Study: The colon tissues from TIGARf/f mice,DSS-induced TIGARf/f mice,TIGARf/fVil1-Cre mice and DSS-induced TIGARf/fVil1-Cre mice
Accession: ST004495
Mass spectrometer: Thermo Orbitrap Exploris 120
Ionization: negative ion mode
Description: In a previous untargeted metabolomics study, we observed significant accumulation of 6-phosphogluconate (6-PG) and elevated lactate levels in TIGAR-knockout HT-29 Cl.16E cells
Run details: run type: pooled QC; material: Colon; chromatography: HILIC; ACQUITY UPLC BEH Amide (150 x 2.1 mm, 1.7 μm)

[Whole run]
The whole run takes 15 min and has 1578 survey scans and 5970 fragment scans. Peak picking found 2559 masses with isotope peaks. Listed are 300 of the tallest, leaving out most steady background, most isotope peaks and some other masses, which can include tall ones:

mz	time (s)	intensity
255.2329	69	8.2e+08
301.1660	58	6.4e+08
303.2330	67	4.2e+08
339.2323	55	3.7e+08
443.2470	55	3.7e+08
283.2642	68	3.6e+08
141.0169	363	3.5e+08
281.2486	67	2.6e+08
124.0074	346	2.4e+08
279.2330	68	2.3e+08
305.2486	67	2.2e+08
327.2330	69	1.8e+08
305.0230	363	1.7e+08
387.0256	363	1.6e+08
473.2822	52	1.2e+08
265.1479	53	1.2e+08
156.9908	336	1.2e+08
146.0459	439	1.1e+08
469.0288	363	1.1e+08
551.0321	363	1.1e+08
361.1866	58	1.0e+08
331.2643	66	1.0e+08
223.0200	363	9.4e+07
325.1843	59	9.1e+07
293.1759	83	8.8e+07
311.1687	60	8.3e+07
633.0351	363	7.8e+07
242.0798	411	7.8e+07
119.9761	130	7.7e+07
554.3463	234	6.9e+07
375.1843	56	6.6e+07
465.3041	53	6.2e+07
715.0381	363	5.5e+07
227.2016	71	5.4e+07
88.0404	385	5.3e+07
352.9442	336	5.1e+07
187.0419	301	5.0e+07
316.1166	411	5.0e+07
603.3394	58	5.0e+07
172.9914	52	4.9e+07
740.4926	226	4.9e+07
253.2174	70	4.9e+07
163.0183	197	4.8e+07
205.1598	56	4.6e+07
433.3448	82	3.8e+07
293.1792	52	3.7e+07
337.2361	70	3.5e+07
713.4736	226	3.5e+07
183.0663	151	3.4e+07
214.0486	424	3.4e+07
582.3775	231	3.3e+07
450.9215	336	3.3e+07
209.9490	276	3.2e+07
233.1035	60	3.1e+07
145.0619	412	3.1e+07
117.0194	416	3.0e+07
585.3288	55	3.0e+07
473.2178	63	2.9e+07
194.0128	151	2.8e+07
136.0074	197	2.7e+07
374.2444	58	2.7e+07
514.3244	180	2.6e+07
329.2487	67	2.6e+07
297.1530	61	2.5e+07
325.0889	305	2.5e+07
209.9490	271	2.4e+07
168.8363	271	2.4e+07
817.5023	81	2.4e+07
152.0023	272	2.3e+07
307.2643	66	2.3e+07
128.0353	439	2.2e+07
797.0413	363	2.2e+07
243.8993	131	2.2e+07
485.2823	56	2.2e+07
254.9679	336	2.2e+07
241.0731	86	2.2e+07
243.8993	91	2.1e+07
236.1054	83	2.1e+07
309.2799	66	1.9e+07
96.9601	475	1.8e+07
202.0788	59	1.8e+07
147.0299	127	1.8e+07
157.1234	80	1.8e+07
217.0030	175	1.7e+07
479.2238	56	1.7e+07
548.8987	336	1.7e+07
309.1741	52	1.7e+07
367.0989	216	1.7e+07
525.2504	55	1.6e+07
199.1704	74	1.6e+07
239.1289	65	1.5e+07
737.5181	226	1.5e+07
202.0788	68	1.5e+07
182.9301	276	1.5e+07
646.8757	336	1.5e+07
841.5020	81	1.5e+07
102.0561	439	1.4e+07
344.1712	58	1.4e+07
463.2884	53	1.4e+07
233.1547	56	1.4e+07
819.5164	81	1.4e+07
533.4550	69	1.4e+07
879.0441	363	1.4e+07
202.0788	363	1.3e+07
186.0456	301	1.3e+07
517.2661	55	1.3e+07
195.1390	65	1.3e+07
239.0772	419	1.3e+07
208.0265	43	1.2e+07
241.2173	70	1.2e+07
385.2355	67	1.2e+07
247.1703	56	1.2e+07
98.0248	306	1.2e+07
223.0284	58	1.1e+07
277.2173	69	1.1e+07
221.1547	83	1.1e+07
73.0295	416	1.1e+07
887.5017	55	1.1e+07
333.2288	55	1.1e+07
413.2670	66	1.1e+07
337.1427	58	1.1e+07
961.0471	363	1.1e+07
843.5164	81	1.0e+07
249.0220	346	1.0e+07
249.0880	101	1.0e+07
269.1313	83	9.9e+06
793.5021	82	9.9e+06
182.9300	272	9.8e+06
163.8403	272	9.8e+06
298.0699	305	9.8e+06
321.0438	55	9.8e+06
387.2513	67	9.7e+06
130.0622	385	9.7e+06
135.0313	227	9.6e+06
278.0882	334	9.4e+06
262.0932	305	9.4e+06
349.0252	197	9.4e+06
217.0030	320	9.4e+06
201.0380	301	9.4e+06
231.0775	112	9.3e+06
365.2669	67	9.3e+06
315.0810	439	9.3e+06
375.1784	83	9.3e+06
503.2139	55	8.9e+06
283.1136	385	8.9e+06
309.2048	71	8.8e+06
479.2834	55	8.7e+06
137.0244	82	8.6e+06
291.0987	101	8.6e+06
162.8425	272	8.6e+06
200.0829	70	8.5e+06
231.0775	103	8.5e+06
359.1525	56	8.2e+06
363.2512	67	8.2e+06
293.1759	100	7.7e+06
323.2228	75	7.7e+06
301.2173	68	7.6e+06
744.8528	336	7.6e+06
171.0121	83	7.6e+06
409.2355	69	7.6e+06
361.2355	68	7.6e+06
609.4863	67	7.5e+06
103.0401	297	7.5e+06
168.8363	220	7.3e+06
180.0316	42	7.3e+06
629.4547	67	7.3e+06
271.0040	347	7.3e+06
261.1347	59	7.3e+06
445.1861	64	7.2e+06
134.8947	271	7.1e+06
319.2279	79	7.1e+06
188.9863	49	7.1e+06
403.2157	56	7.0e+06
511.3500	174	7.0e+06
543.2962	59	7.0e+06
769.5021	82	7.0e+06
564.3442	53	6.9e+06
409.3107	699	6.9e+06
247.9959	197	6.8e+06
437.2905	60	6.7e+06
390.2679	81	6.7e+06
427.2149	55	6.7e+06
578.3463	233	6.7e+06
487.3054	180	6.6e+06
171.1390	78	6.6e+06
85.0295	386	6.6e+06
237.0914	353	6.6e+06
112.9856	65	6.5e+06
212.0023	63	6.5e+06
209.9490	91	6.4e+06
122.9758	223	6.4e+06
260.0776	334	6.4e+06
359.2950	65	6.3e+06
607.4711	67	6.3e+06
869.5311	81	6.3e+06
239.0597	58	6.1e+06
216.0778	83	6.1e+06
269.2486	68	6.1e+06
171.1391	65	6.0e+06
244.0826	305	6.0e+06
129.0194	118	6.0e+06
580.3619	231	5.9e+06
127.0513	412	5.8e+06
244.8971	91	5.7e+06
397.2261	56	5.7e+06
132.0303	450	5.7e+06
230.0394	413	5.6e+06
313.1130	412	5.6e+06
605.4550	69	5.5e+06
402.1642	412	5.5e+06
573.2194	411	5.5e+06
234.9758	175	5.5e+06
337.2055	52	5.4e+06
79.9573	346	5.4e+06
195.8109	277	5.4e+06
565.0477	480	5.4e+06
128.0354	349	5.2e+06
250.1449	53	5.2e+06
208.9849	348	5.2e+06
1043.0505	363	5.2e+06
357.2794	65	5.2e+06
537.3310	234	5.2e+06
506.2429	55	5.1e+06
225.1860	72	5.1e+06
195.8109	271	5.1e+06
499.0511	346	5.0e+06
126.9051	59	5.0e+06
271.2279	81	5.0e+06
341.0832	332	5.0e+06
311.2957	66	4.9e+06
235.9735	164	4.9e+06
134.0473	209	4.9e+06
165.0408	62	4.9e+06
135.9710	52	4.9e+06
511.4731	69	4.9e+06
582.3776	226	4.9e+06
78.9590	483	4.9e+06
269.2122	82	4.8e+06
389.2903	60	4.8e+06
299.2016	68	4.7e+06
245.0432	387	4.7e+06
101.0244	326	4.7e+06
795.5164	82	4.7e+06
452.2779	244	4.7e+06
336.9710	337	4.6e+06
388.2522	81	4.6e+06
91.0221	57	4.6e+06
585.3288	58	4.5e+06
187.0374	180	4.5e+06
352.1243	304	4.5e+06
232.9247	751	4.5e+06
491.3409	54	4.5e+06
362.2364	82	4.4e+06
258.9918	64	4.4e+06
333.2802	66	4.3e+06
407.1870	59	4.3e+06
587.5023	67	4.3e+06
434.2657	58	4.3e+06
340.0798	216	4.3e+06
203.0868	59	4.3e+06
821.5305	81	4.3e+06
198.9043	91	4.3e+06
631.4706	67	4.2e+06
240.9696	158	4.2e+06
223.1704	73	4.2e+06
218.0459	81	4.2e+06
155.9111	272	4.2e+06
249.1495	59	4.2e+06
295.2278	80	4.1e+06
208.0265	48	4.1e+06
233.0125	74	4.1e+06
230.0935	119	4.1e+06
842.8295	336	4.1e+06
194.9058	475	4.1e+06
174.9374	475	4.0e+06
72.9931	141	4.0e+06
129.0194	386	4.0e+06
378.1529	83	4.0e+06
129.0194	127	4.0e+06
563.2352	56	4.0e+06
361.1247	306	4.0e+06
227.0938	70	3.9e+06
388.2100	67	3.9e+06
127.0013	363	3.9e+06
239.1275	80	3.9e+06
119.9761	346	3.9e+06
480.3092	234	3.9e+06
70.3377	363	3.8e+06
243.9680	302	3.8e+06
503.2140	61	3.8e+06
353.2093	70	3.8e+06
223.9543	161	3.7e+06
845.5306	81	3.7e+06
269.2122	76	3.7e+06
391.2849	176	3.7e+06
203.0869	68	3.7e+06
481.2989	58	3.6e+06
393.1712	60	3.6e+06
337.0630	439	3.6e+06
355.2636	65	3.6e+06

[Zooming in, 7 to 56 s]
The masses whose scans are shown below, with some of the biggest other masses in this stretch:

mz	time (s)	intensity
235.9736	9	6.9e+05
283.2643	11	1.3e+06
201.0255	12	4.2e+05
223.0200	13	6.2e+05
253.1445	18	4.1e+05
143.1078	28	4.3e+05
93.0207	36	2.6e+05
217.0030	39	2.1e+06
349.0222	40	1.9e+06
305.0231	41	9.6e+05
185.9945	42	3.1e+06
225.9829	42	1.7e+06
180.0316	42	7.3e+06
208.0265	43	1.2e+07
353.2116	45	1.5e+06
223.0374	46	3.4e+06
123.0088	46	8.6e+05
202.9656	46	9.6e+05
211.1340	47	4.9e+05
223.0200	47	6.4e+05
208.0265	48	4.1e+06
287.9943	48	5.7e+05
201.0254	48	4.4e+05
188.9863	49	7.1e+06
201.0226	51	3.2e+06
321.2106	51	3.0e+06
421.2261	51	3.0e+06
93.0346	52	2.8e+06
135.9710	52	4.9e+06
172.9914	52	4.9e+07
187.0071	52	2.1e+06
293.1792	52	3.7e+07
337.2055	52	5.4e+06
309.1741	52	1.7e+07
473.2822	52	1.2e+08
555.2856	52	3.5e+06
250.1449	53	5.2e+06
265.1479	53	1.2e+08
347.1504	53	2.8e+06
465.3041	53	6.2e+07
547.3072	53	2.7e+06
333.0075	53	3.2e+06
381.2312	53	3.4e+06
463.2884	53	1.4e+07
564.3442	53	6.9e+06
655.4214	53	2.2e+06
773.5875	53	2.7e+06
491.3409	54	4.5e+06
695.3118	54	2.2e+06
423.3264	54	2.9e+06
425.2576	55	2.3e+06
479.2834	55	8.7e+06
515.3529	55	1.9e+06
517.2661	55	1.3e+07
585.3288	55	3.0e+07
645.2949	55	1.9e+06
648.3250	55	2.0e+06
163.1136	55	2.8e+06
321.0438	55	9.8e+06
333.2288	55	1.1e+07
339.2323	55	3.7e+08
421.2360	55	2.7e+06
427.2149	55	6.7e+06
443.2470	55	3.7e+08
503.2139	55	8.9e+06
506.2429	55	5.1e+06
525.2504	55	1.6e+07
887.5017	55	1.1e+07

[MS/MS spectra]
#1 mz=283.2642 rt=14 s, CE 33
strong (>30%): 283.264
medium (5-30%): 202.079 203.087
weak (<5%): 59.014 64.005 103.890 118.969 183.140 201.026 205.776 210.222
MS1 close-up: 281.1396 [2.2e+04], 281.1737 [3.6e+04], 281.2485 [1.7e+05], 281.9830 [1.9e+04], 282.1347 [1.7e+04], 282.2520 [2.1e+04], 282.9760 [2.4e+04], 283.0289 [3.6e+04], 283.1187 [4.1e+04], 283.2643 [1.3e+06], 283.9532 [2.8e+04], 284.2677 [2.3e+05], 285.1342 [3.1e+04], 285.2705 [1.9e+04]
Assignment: Ion C18H35O2-, likely [M-H]- of C18H36O2; structure open.

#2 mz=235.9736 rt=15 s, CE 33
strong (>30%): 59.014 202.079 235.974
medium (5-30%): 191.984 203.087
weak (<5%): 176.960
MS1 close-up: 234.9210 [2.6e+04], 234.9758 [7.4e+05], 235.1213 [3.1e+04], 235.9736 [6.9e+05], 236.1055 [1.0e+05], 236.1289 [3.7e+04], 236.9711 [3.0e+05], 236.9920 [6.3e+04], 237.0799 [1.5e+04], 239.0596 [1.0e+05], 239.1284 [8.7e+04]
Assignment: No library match. No formula scored well. Mass differences fit CO2 to 191.984.

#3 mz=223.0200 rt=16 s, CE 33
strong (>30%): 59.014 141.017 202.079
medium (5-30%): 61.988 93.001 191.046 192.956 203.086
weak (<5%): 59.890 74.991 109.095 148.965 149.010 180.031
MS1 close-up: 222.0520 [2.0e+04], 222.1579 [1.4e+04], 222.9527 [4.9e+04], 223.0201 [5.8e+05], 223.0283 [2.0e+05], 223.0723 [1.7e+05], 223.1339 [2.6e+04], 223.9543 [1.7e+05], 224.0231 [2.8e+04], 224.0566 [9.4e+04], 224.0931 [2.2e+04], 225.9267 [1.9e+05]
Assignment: Probably not a sample metabolite as such: salt cluster ion, C6H9O6Na2-. (p = 0.97)

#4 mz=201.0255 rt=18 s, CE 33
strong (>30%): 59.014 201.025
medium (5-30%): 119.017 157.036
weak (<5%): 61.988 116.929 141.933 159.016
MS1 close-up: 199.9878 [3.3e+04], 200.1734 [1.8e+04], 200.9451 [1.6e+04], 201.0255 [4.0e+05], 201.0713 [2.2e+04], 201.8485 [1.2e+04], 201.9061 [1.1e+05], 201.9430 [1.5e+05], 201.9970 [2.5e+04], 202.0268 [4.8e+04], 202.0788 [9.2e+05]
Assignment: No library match. Tentative formulas, best first: C5H13O4S2-, score 0.09.

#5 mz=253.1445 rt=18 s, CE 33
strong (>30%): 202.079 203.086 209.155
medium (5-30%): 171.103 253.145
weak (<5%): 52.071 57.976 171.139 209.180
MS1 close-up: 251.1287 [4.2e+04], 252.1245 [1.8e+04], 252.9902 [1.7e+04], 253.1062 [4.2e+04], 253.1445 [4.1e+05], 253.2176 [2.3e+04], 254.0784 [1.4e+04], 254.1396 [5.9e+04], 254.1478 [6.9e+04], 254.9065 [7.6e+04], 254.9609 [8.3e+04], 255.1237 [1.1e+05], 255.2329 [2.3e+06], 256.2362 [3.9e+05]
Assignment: Tentatively C=C1C(=O)OC(CCCCCCCC)C1C(=O)O or a related isomer (C14H22O4, [M-H]-).

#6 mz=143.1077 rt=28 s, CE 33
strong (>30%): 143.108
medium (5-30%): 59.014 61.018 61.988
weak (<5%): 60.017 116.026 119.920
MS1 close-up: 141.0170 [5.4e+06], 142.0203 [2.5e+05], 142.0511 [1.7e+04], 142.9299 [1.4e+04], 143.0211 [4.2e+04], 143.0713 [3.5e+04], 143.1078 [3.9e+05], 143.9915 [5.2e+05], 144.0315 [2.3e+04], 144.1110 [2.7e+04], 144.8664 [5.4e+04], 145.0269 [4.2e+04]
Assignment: Composition C8H15O2-; not identified further.

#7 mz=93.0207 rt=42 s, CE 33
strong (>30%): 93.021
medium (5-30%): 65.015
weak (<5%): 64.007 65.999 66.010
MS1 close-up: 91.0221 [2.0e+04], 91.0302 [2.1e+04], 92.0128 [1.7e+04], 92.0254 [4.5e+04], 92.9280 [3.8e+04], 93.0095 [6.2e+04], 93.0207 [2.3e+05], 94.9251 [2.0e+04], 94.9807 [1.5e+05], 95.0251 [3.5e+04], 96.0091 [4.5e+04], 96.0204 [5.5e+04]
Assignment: Ion C3HN4-, likely [M-H]- of C3H2N4; structure open.

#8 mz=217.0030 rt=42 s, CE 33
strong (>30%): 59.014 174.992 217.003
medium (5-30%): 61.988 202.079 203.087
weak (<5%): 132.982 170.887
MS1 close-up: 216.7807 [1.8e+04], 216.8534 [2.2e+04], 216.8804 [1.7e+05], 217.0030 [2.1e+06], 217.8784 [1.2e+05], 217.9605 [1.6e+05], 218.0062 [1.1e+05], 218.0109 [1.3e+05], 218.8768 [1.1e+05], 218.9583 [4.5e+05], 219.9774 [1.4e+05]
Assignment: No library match. No formula scored well. Mass differences fit C2H2O to 174.992. By mass alone: 59.014 C2H3O2-.

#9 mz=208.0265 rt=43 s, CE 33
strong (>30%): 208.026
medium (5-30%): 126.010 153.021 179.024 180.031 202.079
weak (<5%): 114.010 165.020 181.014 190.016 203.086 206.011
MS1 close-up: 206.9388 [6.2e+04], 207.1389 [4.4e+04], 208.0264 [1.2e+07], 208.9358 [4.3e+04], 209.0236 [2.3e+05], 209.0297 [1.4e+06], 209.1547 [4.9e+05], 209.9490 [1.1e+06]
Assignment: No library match. No formula scored well. Mass differences fit CO to 180.031, HNCO to 165.020.

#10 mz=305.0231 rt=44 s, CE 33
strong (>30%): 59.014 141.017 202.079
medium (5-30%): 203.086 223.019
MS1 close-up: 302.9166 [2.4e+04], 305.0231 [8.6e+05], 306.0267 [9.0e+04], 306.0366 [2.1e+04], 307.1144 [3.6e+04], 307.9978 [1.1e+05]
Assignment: Probably not a sample metabolite as such: salt cluster ion, C8H12O8Na3-. (p = 0.97)

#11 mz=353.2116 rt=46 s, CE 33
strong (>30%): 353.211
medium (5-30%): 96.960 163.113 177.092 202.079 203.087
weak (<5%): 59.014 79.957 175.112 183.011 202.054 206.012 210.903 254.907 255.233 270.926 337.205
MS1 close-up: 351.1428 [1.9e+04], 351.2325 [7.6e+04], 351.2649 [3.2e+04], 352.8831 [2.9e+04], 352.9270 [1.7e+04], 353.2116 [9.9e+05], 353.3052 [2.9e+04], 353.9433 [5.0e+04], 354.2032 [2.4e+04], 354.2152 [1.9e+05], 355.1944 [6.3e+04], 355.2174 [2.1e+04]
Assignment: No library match. Tentative formulas, best first: C23H29O3-, score 0.44. By mass alone: 163.113 C11H15O-.

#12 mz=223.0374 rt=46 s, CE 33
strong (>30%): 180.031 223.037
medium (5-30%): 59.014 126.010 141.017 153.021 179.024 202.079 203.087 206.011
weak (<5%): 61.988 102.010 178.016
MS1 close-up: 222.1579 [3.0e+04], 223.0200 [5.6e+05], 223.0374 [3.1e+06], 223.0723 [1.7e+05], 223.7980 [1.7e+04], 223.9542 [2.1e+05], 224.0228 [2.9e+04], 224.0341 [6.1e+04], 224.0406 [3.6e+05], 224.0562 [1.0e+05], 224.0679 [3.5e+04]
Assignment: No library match. No formula scored well. Mass differences fit NH3 to 206.011, HNCO to 180.031. By mass alone: 59.014 C2H3O2-.

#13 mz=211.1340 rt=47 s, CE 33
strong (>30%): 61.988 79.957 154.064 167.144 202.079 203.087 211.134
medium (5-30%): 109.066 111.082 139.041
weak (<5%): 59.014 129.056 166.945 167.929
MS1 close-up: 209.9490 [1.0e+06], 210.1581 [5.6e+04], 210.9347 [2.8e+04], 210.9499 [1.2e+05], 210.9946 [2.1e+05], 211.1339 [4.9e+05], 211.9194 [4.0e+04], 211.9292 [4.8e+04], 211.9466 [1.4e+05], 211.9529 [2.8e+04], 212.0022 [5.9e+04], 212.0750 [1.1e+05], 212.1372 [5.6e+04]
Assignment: Composition C12H19O3-; not identified further.

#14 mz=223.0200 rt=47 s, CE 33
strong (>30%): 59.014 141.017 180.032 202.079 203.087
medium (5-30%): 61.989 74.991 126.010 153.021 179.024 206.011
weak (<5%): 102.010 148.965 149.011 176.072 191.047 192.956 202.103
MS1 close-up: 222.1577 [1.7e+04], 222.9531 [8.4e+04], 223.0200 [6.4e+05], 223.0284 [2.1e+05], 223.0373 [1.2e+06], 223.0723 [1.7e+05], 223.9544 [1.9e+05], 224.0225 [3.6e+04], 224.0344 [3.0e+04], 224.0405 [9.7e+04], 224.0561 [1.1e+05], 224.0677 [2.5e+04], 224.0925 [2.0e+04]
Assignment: Probably not a sample metabolite as such: salt cluster ion, C6H9O6Na2-. (p = 0.97) The spectrum may be mixed.

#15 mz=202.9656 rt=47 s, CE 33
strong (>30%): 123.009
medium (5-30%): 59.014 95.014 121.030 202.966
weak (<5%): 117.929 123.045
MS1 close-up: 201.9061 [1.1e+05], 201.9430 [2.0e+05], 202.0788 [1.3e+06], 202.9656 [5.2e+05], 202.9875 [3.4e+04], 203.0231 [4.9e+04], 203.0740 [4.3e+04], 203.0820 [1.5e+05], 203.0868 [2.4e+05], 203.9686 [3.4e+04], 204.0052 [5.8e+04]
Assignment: Ion C6H3O6S-, likely [M-H]- of C6H4O6S; structure open. (p = 0.97). Likely class: Organic sulfuric acids and derivatives.
Peak assignments: 95.014 C5H3O2-; 202.966 C6H3O6S- precursor
Structure candidates for C6H4O6S [M-H]-, most likely first: (3,6-dioxocyclohexa-1,4-dien-1-yl) hydrogen sulfate, O=C1C=CC(=O)C(OS(=O)(=O)O)=C1 (39%); 2-hydroxy-3,6-dioxocyclohexa-1,4-diene-1-sulfonic acid, O=C1C=CC(=O)C(S(=O)(=O)O)=C1O (7%); not listed (54%)

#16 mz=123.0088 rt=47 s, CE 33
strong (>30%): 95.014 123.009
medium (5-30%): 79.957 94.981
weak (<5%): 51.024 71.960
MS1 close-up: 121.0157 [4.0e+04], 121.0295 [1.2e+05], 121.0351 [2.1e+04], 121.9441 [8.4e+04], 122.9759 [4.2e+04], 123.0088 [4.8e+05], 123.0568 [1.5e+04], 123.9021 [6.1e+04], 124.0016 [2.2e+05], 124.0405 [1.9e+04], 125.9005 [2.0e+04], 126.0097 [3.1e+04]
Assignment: Ion C6H3O3-, likely [M-H]- of C6H4O3; structure open. (p = 0.82).
Peak assignments: 51.024 C4H3- (C2O3 lost); 95.014 C5H3O2- (CO lost); 123.009 C6H3O3- precursor
Structure candidates for C6H4O3 [M-H]-, most likely first: 2,5-Furandicarboxaldehyde, O=Cc1ccc(C=O)o1 (34%); 6-oxopyran-3-carbaldehyde, O=Cc1ccc(=O)oc1 (6%); 3-Hydroxy-o-benzochinon, O=C1C=CC=C(O)C1=O (6%); not listed (54%)

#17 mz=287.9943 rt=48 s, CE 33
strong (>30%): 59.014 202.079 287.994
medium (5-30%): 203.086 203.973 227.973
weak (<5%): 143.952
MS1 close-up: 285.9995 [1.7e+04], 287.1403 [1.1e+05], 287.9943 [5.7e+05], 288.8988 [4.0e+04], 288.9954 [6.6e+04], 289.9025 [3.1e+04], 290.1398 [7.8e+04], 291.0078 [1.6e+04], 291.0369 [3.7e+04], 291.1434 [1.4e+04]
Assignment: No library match. No formula scored well. Mass differences fit C2H4O2 to 227.973. By mass alone: 59.014 C2H3O2-.

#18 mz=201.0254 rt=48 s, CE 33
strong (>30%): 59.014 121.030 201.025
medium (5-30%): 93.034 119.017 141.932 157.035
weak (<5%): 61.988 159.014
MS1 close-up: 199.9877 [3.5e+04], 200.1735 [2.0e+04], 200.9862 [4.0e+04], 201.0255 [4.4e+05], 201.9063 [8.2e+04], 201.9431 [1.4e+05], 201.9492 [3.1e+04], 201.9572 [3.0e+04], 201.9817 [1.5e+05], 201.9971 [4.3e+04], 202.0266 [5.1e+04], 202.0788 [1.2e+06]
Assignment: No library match. No formula scored well.

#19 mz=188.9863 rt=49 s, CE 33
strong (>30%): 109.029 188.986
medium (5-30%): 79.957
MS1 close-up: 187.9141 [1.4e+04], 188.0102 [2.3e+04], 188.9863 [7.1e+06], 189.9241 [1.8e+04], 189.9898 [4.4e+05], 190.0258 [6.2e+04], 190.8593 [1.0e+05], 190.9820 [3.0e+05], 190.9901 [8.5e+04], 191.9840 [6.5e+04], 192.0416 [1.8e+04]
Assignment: Ion C6H5O5S-, likely [M-H]- of C6H6O5S; structure open. (p = 1.00).
Peak assignments: 109.029 C6H5O2- (SO3 lost); 188.986 C6H5O5S- precursor
Structure candidates for C6H6O5S [M-H]-, most likely first: Pyrocatechol sulfate, O=S(=O)(O)Oc1ccccc1O (33%); Quinol sulfate, O=S(=O)(O)Oc1ccc(O)cc1 (5%); not listed (62%)

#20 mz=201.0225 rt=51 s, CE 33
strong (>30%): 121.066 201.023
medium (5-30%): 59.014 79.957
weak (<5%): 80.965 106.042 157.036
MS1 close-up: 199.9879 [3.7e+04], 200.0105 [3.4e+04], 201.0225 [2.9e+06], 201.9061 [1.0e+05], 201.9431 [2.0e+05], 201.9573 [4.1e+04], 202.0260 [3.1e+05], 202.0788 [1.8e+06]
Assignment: C8H9O4S- fits the precursor's mass; [M-H]- of C8H10O4S. Structure not assigned.
Peak assignments: 59.014 C2H3O2-; 80.965 HO3S-; 121.066 C8H9O- (SO3 lost); 201.023 C8H9O4S- precursor

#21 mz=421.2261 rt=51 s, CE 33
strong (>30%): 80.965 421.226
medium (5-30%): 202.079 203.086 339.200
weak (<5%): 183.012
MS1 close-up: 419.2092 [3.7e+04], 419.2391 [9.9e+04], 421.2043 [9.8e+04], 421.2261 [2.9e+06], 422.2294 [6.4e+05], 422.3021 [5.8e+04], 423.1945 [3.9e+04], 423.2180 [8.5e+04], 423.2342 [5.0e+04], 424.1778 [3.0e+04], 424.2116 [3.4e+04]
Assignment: [M-H]- of C20H38O7S; best candidate, uncertain: Docusate, CCCCC(CC)COC(=O)CC(C(=O)OCC(CC)CCCC)S(=O)(=O)O. (p = 0.54). Likely class: Fatty Acyls.
Peak assignments: 80.965 HO3S-; 339.200 C19H31O3S-; 421.226 C20H37O7S- precursor
Structure candidates for C20H38O7S [M-H]-, most likely first: Docusate, CCCCC(CC)COC(=O)CC(C(=O)OCC(CC)CCCC)S(=O)(=O)O (54%); 1,4-dioctoxy-1,4-dioxobutane-2-sulfonic acid, CCCCCCCCOC(=O)CC(C(=O)OCCCCCCCC)S(=O)(=O)O (6%); 1,4-di(octan-4-yloxy)-1,4-dioxobutane-2-sulfonic acid, CCCCC(CCC)OC(=O)CC(C(=O)OC(CCC)CCCC)S(=O)(=O)O (5%); 2,3-bis(2-ethylhexyl)-2-sulfobutanedioic acid, CCCCC(CC)CC(C(=O)O)C(CC(CC)CCCC)(C(=O)O)S(=O)(=O)O (4%); 1,4-di(octan-3-yloxy)-1,4-dioxobutane-2-sulfonic acid, CCCCCC(CC)OC(=O)CC(C(=O)OC(CC)CCCCC)S(=O)(=O)O (4%); not listed (27%)

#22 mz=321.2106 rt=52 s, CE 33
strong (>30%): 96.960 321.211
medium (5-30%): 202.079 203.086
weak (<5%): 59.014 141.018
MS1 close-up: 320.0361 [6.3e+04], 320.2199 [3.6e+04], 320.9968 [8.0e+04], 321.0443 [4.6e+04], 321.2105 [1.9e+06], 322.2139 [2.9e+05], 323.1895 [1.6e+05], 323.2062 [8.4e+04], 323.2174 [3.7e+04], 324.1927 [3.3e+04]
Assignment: Ion C16H33O4S-, likely [M-H]- of C16H34O4S; structure open. (p = 0.83).
Peak assignments: 59.014 C2H3O2-; 96.960 HO4S-; 321.211 C16H33O4S- precursor

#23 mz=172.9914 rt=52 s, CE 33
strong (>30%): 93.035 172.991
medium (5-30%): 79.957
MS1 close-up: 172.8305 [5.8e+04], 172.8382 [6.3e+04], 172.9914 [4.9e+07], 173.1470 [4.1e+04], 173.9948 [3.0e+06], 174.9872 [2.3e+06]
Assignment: [M-H]- of C6H6O4S: Phenylsulfate, O=S(=O)(O)Oc1ccccc1. (p = 0.91).
Peak assignments: 93.035 C6H5O- (SO3 lost); 172.991 C6H5O4S- precursor
Structure candidates for C6H6O4S [M-H]-, most likely first: Phenylsulfate, O=S(=O)(O)Oc1ccccc1 (91%); not listed (9%)

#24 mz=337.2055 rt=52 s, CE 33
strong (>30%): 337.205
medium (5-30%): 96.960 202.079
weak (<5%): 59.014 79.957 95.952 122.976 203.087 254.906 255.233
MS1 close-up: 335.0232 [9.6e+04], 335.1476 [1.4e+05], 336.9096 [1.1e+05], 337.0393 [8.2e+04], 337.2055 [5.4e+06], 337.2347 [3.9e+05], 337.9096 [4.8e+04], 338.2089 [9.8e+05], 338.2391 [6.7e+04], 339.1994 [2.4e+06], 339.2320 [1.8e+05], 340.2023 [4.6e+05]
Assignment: [M-H]- of C16H34O5S; probably 2-tetradecoxyethyl hydrogen sulfate, CCCCCCCCCCCCCCOCCOS(=O)(=O)O or a near isomer. (p = 0.77). Likely class: Organic sulfuric acids and derivatives.
Peak assignments: 59.014 C2H3O2-; 96.960 HO4S-; 122.976 C2H3O4S-; 255.233 C16H31O2- (H2O3S lost); 337.205 C16H33O5S- precursor

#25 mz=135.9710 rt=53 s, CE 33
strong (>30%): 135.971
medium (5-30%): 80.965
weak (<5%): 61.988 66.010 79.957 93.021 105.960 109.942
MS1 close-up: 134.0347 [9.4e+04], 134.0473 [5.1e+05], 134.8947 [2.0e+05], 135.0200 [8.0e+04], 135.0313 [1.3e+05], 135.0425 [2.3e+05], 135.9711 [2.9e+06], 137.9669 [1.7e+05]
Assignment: Ion C2H2NO4S-, likely [M-H]- of C2H3NO4S; structure open. (p = 0.95).
Peak assignments: 80.965 HO3S- (C2HNO lost); 105.960 CNO3S- (CH2O lost); 135.971 C2H2NO4S- precursor
Structure candidates for C2H3NO4S [M-H]-, most likely first: isocyanatomethanesulfonic acid, O=C=NCS(=O)(=O)O (19%); O=C1COS(=O)(=O)N1 (in silico) (5%); not listed (76%)

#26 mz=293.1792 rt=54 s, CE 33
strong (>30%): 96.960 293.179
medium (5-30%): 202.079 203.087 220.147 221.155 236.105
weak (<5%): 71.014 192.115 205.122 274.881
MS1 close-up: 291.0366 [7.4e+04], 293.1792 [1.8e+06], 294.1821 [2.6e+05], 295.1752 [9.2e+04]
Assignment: Probably not a sample metabolite as such: copper adduct ion, CuC14H32NO-. (p = 0.62)

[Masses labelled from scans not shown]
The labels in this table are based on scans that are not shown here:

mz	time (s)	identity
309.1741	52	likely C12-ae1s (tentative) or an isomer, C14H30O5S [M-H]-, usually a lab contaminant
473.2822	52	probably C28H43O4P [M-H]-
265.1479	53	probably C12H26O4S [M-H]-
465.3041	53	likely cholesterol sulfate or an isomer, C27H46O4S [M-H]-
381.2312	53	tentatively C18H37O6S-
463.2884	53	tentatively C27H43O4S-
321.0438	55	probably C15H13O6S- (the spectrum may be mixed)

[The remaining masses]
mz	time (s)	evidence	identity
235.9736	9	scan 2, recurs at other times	unassigned (perhaps background, or a peak's tail)
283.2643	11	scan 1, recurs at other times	probably C18H36O2 [M-H]- (perhaps background, or a peak's tail)
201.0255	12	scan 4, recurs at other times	unassigned (perhaps background, or a peak's tail)
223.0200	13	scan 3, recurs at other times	probably a salt cluster ion (perhaps background, or a peak's tail)
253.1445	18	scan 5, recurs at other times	tentatively C=C1C(=O)OC(CCCCCCCC)C1C(=O)O or an isomer, C14H22O4 [M-H]- (perhaps background, or a peak's tail)
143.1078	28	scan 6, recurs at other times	probably C8H15O2- (perhaps background, or a peak's tail)
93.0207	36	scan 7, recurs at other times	probably C3H2N4 [M-H]- (perhaps background, or a peak's tail)
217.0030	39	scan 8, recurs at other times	unassigned (perhaps background, or a peak's tail)
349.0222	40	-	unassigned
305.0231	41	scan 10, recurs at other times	probably a salt cluster ion (perhaps background, or a peak's tail)
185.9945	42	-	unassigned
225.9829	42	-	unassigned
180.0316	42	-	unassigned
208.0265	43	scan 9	unassigned
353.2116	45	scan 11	unassigned
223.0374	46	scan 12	unassigned
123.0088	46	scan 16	probably C6H4O3 [M-H]-
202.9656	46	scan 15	probably C6H4O6S [M-H]-
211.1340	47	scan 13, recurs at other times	probably C12H19O3- (perhaps background, or a peak's tail)
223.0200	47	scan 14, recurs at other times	probably a salt cluster ion (perhaps background, or a peak's tail)
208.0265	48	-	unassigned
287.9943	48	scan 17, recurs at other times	unassigned (perhaps background, or a peak's tail)
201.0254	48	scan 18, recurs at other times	unassigned (perhaps background, or a peak's tail)
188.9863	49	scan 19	probably C6H6O5S [M-H]-
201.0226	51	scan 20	probably C8H10O4S [M-H]-
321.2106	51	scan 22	probably C16H34O4S [M-H]-
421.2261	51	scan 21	tentatively Docusate, C20H38O7S [M-H]-, usually a lab contaminant
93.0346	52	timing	probably an in-source fragment of the molecule that gives 172.9914 (Phenylsulfate)
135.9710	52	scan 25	probably C2H3NO4S [M-H]-
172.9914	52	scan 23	Phenylsulfate, C6H6O4S [M-H]-
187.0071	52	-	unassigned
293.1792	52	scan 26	probably a copper adduct ion
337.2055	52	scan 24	likely 2-tetradecoxyethyl hydrogen sulfate or an isomer, C16H34O5S [M-H]-, usually a lab contaminant
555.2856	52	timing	probably [M-H+CH3COONa]- of the molecule that gives 473.2822 (C28H43O4P)
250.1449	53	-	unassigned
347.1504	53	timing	probably [M-H+CH3COONa]- of the molecule that gives 265.1479 (C12H26O4S)
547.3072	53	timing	probably [M-H+CH3COONa]- of the molecule that gives 465.3041 (likely cholesterol sulfate or an isomer)
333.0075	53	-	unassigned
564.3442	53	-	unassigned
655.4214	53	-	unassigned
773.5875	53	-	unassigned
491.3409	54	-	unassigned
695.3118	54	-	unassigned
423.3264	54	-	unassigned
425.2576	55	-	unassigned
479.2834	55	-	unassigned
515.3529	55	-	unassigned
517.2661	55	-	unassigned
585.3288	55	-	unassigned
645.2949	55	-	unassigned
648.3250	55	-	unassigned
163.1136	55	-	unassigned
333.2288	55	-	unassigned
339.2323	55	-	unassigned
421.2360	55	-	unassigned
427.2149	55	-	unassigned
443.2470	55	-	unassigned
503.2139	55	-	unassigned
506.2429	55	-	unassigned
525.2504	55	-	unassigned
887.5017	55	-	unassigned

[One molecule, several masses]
- At 52 s, 2 masses probably come from one molecule, Phenylsulfate (C6H6O4S): 172.9914 [M-H]- and 93.0346 fragment.
- At 52 s, 2 masses probably come from one molecule, C28H43O4P: 473.2822 [M-H]- and 555.2856 [M-H+CH3COONa]-.
- At 53 s, 2 masses probably come from one molecule, likely cholesterol sulfate or an isomer (C27H46O4S): 465.3041 [M-H]- and 547.3072 [M-H+CH3COONa]-.
- At 53 s, 2 masses probably come from one molecule, C12H26O4S: 265.1479 [M-H]- and 347.1504 [M-H+CH3COONa]-.